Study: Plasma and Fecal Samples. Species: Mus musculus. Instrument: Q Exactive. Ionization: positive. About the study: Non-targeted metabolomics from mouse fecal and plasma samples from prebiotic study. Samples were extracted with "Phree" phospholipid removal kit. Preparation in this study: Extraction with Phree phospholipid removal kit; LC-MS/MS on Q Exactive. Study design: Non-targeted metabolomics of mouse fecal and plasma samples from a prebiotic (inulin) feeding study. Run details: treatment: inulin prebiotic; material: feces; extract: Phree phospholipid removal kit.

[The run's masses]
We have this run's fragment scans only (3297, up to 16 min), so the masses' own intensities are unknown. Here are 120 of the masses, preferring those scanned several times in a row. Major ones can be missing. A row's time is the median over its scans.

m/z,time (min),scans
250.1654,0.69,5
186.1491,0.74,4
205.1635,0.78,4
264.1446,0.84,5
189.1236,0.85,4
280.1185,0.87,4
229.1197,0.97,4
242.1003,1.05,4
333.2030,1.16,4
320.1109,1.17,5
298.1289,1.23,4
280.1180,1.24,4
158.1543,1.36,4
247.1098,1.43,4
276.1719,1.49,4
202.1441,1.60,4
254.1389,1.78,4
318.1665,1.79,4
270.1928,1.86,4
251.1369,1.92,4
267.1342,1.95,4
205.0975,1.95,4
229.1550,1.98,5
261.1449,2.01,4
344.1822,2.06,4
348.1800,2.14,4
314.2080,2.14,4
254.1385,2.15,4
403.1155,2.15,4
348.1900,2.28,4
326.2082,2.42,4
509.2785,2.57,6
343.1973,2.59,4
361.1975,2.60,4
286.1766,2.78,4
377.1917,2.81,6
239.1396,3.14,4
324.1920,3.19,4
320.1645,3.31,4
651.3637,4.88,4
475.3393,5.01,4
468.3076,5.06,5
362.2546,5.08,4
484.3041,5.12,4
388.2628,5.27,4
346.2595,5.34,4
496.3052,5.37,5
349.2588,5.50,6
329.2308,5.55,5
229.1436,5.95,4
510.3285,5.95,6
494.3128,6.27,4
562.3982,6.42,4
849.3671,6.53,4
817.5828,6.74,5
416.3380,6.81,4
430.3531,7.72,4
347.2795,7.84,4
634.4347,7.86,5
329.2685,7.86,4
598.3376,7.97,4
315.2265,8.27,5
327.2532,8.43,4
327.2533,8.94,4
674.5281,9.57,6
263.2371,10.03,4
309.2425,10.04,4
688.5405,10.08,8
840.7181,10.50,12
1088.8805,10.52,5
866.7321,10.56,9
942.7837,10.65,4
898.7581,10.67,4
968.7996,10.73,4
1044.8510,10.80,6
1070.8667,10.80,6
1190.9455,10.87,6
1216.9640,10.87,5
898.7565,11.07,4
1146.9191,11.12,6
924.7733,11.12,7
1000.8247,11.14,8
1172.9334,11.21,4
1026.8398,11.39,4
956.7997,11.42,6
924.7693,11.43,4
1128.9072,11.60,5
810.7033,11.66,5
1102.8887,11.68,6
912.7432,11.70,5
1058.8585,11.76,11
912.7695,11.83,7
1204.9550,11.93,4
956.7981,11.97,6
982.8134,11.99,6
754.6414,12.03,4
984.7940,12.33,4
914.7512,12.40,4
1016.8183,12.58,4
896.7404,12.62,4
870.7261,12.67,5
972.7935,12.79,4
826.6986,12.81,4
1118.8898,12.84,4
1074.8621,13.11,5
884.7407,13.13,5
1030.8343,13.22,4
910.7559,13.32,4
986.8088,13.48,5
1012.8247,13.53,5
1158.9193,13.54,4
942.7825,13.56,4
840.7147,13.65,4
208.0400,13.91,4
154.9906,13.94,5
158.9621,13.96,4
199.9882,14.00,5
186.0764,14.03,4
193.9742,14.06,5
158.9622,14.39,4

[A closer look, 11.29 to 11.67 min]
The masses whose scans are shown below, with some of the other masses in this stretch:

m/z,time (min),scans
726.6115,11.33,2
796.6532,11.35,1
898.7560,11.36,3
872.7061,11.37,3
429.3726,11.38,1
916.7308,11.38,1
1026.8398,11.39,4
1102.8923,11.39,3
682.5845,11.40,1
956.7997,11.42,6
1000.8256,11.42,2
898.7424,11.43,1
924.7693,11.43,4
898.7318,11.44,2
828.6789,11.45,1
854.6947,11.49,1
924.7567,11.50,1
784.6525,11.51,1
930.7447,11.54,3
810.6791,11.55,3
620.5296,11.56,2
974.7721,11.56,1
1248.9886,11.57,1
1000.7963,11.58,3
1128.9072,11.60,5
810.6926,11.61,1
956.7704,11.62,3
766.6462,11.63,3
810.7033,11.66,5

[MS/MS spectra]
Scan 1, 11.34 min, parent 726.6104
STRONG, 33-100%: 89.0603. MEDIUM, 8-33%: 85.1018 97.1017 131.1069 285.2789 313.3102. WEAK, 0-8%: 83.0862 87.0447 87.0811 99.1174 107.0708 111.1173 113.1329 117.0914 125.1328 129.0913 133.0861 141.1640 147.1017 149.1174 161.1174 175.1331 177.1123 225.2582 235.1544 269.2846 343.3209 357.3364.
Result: By mass alone: 117.0914 C6H13O2+, 111.1173 C8H15+, 97.1017 C7H13+, 89.0603 C4H9O2+, 87.0447 C4H7O2+, 85.1018 C6H13+, 83.0862 C6H11+.

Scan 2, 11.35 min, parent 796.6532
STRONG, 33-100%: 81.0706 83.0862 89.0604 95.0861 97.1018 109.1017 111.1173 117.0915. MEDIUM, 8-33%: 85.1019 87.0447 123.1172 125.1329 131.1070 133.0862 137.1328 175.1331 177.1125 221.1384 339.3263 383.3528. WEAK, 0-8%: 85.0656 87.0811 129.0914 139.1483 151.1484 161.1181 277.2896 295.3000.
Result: Tentative composition C43H90NO11+. Another ion of the same compound would help confirm this.
Fragment ions:
m/z 383.3528 C24H47O3+
m/z 339.3263 C22H43O2+
m/z 295.3000 C20H39O+
m/z 277.2896 C20H37+
m/z 175.1331 C9H19O3+
m/z 151.1484 C11H19+
m/z 139.1483 C10H19+
m/z 137.1328 C10H17+
m/z 131.1070 C7H15O2+
m/z 125.1329 C9H17+
m/z 123.1172 C9H15+
m/z 117.0915 C6H13O2+
m/z 111.1173 C8H15+
m/z 109.1017 C8H13+
m/z 97.1018 C7H13+
m/z 95.0861 C7H11+
m/z 87.0811 C5H11O+
m/z 87.0447 C4H7O2+
m/z 85.1019 C6H13+
m/z 85.0656 C5H9O+
m/z 83.0862 C6H11+
m/z 81.0706 C6H9+

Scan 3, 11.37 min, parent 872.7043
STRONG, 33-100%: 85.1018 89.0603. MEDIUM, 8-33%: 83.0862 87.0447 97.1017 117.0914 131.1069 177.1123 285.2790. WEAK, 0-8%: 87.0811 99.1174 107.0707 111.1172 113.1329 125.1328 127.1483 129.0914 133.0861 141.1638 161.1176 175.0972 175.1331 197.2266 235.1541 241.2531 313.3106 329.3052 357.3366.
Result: Ion C46H98NO13+, likely [M+NH4]+ of C46H94O13; structure open.
Fragment ions:
m/z 313.3106 C20H41O2+
m/z 285.2790 C18H37O2+
m/z 175.1331 C9H19O3+
m/z 131.1069 C7H15O2+
m/z 117.0914 C6H13O2+
m/z 111.1172 C8H15+
m/z 97.1017 C7H13+
m/z 87.0447 C4H7O2+
m/z 85.1018 C6H13+
m/z 83.0862 C6H11+
Ranked candidates for C46H94O13 [M+NH4]+:
CCCCCCCCCCCCCCCCOCCOCCOCCOCCOCCOCCOCCOCCOCCOCCOCCOCCOCCCCCC (8%)
CCCCCCCCCCCCCCCCOCC(C)OCC(C)OCC(C)OCC(C)OCC(C)OCC(C)OCCOCCOCCOCCOCCOCCO (in silico) (4%)
something else (88%)

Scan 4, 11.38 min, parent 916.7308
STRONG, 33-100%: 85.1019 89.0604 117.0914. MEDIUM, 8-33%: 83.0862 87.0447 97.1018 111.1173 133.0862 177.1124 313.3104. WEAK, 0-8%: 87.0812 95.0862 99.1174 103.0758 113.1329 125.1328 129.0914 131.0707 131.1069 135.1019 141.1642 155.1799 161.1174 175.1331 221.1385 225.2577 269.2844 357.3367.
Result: By mass alone: 117.0914 C6H13O2+, 111.1173 C8H15+, 99.1174 C7H15+, 97.1018 C7H13+, 89.0604 C4H9O2+, 87.0447 C4H7O2+, 85.1019 C6H13+, 83.0862 C6H11+.

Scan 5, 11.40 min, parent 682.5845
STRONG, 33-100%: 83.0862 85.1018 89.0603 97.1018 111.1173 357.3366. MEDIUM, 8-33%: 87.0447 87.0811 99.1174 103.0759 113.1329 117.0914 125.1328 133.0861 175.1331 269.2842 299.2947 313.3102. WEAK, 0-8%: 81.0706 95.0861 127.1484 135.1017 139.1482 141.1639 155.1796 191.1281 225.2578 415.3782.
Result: Tentative composition C37H80NO9+.
Fragment ions:
m/z 357.3366 C22H45O3+
m/z 313.3102 C20H41O2+
m/z 299.2947 C19H39O2+
m/z 269.2842 C18H37O+
m/z 225.2578 C16H33+
m/z 191.1281 C9H19O4+
m/z 175.1331 C9H19O3+
m/z 155.1796 C11H23+
m/z 141.1639 C10H21+
m/z 139.1482 C10H19+
m/z 135.1017 C6H15O3+
m/z 127.1484 C9H19+
m/z 125.1328 C9H17+
m/z 117.0914 C6H13O2+
m/z 113.1329 C8H17+
m/z 111.1173 C8H15+
m/z 103.0759 C5H11O2+
m/z 99.1174 C7H15+
m/z 97.1018 C7H13+
m/z 95.0861 C7H11+
m/z 87.0811 C5H11O+
m/z 87.0447 C4H7O2+
m/z 85.1018 C6H13+
m/z 83.0862 C6H11+
m/z 81.0706 C6H9+

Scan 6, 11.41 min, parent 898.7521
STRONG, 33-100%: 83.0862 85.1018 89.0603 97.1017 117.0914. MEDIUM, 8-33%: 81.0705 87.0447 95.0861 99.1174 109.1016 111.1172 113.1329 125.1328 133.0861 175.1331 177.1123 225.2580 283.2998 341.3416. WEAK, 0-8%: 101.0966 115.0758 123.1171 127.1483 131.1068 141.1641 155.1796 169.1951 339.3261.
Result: Ion C49H104NO12+, likely [M+NH4]+ of C49H100O12; structure open. A better scan would help confirm this.
Fragment ions:
m/z 341.3416 C22H45O2+
m/z 339.3261 C22H43O2+
m/z 283.2998 C19H39O+
m/z 225.2580 C16H33+
m/z 175.1331 C9H19O3+
m/z 155.1796 C11H23+
m/z 141.1641 C10H21+
m/z 131.1068 C7H15O2+
m/z 127.1483 C9H19+
m/z 125.1328 C9H17+
m/z 123.1171 C9H15+
m/z 117.0914 C6H13O2+
m/z 113.1329 C8H17+
m/z 111.1172 C8H15+
m/z 109.1016 C8H13+
m/z 101.0966 C6H13O+
m/z 99.1174 C7H15+
m/z 97.1017 C7H13+
m/z 95.0861 C7H11+
m/z 87.0447 C4H7O2+
m/z 85.1018 C6H13+
m/z 83.0862 C6H11+
m/z 81.0705 C6H9+
Ranked candidates for C49H100O12 [M+NH4]+:
CCCCCCCCCCCCCCCCOCC(C)OCC(C)OCC(C)OCC(C)OCC(C)OCC(C)OCC(C)OCC(C)OCC(C)OCC(C)OCC(C)O (in silico) (12%)
something else (88%)

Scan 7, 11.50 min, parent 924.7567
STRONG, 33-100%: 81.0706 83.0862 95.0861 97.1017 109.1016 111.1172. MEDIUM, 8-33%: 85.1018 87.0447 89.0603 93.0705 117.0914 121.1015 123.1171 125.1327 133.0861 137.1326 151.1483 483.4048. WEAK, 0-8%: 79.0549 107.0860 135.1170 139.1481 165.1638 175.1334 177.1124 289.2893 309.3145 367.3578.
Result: By mass alone: 165.1638 C12H21+, 151.1483 C11H19+, 139.1481 C10H19+, 137.1326 C10H17+, 135.1170 C10H15+, 125.1327 C9H17+, 123.1171 C9H15+, 121.1015 C9H13+, 117.0914 C6H13O2+, 111.1172 C8H15+, 109.1016 C8H13+, 107.0860 C8H11+, 97.1017 C7H13+, 95.0861 C7H11+, 93.0705 C7H9+, 89.0603 C4H9O2+, 87.0447 C4H7O2+, 85.1018 C6H13+, 83.0862 C6H11+, 81.0706 C6H9+, 79.0549 C6H7+.

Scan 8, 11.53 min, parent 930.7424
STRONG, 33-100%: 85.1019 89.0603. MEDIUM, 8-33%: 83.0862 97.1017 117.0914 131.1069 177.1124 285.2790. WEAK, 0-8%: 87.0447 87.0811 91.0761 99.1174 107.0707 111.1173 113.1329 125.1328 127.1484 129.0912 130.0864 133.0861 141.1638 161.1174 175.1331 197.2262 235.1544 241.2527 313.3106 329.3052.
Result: Tentative composition C49H104NO14+.
Fragment ions:
m/z 285.2790 C18H37O2+
m/z 131.1069 C7H15O2+
m/z 117.0914 C6H13O2+
m/z 111.1173 C8H15+
m/z 99.1174 C7H15+
m/z 97.1017 C7H13+
m/z 87.0447 C4H7O2+
m/z 85.1019 C6H13+
m/z 83.0862 C6H11+

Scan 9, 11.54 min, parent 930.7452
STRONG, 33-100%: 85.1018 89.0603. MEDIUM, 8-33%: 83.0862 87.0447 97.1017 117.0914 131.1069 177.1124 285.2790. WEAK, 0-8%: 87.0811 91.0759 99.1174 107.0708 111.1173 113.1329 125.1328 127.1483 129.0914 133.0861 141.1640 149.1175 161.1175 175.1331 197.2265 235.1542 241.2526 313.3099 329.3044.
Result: Tentative composition C49H104NO14+.
Fragment ions:
m/z 285.2790 C18H37O2+
m/z 175.1331 C9H19O3+
m/z 131.1069 C7H15O2+
m/z 117.0914 C6H13O2+
m/z 111.1173 C8H15+
m/z 99.1174 C7H15+
m/z 97.1017 C7H13+
m/z 87.0447 C4H7O2+
m/z 85.1018 C6H13+
m/z 83.0862 C6H11+

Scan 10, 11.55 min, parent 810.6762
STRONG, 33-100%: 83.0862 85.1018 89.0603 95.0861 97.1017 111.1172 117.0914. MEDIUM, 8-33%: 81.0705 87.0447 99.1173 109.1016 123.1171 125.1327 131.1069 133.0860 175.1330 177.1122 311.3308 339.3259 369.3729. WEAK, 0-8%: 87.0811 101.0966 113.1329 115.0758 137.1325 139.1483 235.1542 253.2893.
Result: By mass alone: 139.1483 C10H19+, 137.1325 C10H17+, 125.1327 C9H17+, 123.1171 C9H15+, 117.0914 C6H13O2+, 113.1329 C8H17+, 111.1172 C8H15+, 109.1016 C8H13+, 101.0966 C6H13O+, 99.1173 C7H15+, 97.1017 C7H13+, 95.0861 C7H11+, 89.0603 C4H9O2+, 87.0811 C5H11O+, 87.0447 C4H7O2+, 85.1018 C6H13+, 83.0862 C6H11+, 81.0705 C6H9+.

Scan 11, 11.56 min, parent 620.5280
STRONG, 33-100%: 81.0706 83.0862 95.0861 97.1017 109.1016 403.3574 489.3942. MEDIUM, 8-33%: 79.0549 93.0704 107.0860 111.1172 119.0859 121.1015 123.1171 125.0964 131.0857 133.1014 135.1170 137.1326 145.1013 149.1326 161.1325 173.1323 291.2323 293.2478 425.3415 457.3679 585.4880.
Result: Tentative composition C38H70NO5+.
Fragment ions:
m/z 585.4880 C38H65O4+ (loss of H2O + NH3)
m/z 489.3942 C31H53O4+
m/z 403.3574 C27H47O2+
m/z 293.2478 C19H33O2+
m/z 291.2323 C19H31O2+
m/z 173.1323 C13H17+
m/z 161.1325 C12H17+
m/z 149.1326 C11H17+
m/z 145.1013 C11H13+
m/z 137.1326 C10H17+
m/z 135.1170 C10H15+
m/z 133.1014 C10H13+
m/z 131.0857 C10H11+
m/z 125.0964 C8H13O+
m/z 123.1171 C9H15+
m/z 121.1015 C9H13+
m/z 119.0859 C9H11+
m/z 111.1172 C8H15+
m/z 109.1016 C8H13+
m/z 107.0860 C8H11+
m/z 97.1017 C7H13+
m/z 95.0861 C7H11+
m/z 93.0704 C7H9+
m/z 83.0862 C6H11+
m/z 81.0706 C6H9+
m/z 79.0549 C6H7+

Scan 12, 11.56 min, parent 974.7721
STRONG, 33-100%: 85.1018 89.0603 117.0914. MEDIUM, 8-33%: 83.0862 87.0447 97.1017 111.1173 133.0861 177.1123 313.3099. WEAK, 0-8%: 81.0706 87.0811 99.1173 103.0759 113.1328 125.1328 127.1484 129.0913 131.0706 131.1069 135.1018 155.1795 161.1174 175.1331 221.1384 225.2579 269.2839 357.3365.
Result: By mass alone: 125.1328 C9H17+, 117.0914 C6H13O2+, 111.1173 C8H15+, 99.1173 C7H15+, 97.1017 C7H13+, 89.0603 C4H9O2+, 87.0447 C4H7O2+, 85.1018 C6H13+, 83.0862 C6H11+.

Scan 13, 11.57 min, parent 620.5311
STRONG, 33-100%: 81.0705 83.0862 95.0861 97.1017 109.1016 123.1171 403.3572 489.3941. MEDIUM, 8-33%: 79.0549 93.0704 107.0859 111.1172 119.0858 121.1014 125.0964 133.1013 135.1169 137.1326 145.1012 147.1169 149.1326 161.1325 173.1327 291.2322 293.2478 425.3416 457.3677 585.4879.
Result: By mass alone: 173.1327 C13H17+, 161.1325 C12H17+, 149.1326 C11H17+, 147.1169 C11H15+, 145.1012 C11H13+, 137.1326 C10H17+, 135.1169 C10H15+, 133.1013 C10H13+, 123.1171 C9H15+, 121.1014 C9H13+, 119.0858 C9H11+, 111.1172 C8H15+, 109.1016 C8H13+, 107.0859 C8H11+, 97.1017 C7H13+, 95.0861 C7H11+, 93.0704 C7H9+, 83.0862 C6H11+, 81.0705 C6H9+, 79.0549 C6H7+.

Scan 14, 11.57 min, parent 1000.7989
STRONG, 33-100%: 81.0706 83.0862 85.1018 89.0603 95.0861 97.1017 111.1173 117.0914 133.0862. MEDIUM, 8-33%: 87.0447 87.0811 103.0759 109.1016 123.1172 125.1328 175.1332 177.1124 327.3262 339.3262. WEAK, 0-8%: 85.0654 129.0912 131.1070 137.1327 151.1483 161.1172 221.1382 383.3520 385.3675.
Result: By mass alone: 137.1327 C10H17+, 131.1070 C7H15O2+, 125.1328 C9H17+, 123.1172 C9H15+, 117.0914 C6H13O2+, 111.1173 C8H15+, 109.1016 C8H13+, 103.0759 C5H11O2+, 97.1017 C7H13+, 95.0861 C7H11+, 89.0603 C4H9O2+, 87.0811 C5H11O+, 87.0447 C4H7O2+, 85.1018 C6H13+, 83.0862 C6H11+, 81.0706 C6H9+.

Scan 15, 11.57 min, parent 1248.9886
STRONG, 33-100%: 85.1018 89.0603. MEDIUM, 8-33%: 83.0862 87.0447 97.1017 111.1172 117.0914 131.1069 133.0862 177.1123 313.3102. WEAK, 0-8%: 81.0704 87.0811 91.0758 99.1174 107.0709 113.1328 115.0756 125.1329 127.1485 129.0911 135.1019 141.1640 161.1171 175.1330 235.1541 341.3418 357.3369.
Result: By mass alone: 117.0914 C6H13O2+, 111.1172 C8H15+, 99.1174 C7H15+, 97.1017 C7H13+, 89.0603 C4H9O2+, 87.0447 C4H7O2+, 85.1018 C6H13+, 83.0862 C6H11+.

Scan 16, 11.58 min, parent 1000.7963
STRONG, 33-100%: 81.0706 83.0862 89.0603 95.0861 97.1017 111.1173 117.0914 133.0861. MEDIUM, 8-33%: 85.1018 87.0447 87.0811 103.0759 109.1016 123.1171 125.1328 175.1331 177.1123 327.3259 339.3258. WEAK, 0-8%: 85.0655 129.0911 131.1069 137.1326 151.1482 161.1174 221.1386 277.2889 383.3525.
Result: By mass alone: 151.1482 C11H19+, 137.1326 C10H17+, 125.1328 C9H17+, 123.1171 C9H15+, 117.0914 C6H13O2+, 111.1173 C8H15+, 109.1016 C8H13+, 103.0759 C5H11O2+, 97.1017 C7H13+, 95.0861 C7H11+, 89.0603 C4H9O2+, 87.0811 C5H11O+, 87.0447 C4H7O2+, 85.1018 C6H13+, 83.0862 C6H11+, 81.0706 C6H9+.

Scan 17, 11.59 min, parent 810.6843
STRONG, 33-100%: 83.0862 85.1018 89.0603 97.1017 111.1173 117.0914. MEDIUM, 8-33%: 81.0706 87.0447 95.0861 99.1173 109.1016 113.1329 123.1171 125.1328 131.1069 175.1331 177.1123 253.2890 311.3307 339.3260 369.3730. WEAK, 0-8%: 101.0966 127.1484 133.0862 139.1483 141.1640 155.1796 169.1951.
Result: By mass alone: 169.1951 C12H25+, 155.1796 C11H23+, 141.1640 C10H21+, 139.1483 C10H19+, 127.1484 C9H19+, 125.1328 C9H17+, 123.1171 C9H15+, 117.0914 C6H13O2+, 113.1329 C8H17+, 111.1173 C8H15+, 109.1016 C8H13+, 101.0966 C6H13O+, 99.1173 C7H15+, 97.1017 C7H13+, 95.0861 C7H11+, 89.0603 C4H9O2+, 87.0447 C4H7O2+, 85.1018 C6H13+, 83.0862 C6H11+, 81.0706 C6H9+.

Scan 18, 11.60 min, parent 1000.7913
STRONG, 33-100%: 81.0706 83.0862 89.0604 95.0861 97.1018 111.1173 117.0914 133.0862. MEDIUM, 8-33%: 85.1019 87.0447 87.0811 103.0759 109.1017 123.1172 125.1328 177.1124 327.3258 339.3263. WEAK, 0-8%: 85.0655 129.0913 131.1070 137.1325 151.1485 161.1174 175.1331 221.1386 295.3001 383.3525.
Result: Tentative composition C53H110NO15+. Another ion of the same compound would help confirm this.
Fragment ions:
m/z 383.3525 C24H47O3+
m/z 339.3263 C22H43O2+
m/z 327.3258 C21H43O2+
m/z 295.3001 C20H39O+
m/z 175.1331 C9H19O3+
m/z 161.1174 C8H17O3+
m/z 151.1485 C11H19+
m/z 137.1325 C10H17+
m/z 131.1070 C7H15O2+
m/z 129.0913 C7H13O2+
m/z 125.1328 C9H17+
m/z 123.1172 C9H15+
m/z 117.0914 C6H13O2+
m/z 111.1173 C8H15+
m/z 109.1017 C8H13+
m/z 103.0759 C5H11O2+
m/z 97.1018 C7H13+
m/z 95.0861 C7H11+
m/z 87.0811 C5H11O+
m/z 87.0447 C4H7O2+
m/z 85.1019 C6H13+
m/z 85.0655 C5H9O+
m/z 83.0862 C6H11+
m/z 81.0706 C6H9+

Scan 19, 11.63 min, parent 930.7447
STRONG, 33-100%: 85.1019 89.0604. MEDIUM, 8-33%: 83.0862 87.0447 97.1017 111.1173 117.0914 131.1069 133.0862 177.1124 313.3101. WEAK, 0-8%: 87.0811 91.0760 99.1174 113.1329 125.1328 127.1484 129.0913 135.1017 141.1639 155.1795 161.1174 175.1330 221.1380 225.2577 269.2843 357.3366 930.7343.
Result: Tentative composition C49H104NO14+.
Fragment ions:
m/z 357.3366 C22H45O3+
m/z 313.3101 C20H41O2+
m/z 175.1330 C9H19O3+
m/z 161.1174 C8H17O3+
m/z 131.1069 C7H15O2+
m/z 125.1328 C9H17+
m/z 117.0914 C6H13O2+
m/z 111.1173 C8H15+
m/z 99.1174 C7H15+
m/z 97.1017 C7H13+
m/z 87.0447 C4H7O2+
m/z 85.1019 C6H13+
m/z 83.0862 C6H11+

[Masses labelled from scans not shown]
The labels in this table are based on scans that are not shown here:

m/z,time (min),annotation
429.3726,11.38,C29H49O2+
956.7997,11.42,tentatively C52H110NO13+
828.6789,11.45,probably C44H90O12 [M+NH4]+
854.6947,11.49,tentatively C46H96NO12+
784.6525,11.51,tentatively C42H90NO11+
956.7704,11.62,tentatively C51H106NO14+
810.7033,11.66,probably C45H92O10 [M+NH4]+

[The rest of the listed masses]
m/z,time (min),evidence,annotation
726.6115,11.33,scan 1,unlabelled
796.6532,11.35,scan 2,tentatively C43H90NO11+
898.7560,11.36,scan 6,probably C49H100O12 [M+NH4]+
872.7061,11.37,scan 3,probably C46H94O13 [M+NH4]+
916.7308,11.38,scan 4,unlabelled
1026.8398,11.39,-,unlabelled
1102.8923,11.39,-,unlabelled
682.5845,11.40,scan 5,tentatively C37H80NO9+
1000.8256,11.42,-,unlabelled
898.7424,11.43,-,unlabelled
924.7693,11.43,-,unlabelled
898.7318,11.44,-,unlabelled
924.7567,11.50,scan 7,unlabelled
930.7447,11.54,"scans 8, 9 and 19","tentatively C49H104NO14+, in a PEG-type series, so probably a contaminant"
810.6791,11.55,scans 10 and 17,unlabelled
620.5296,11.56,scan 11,tentatively C38H70NO5+
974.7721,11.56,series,"likely an ethoxylated polymer, one of a series 44.026 Da apart in neutral mass"
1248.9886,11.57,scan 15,unlabelled
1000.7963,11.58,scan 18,tentatively C53H110NO15+
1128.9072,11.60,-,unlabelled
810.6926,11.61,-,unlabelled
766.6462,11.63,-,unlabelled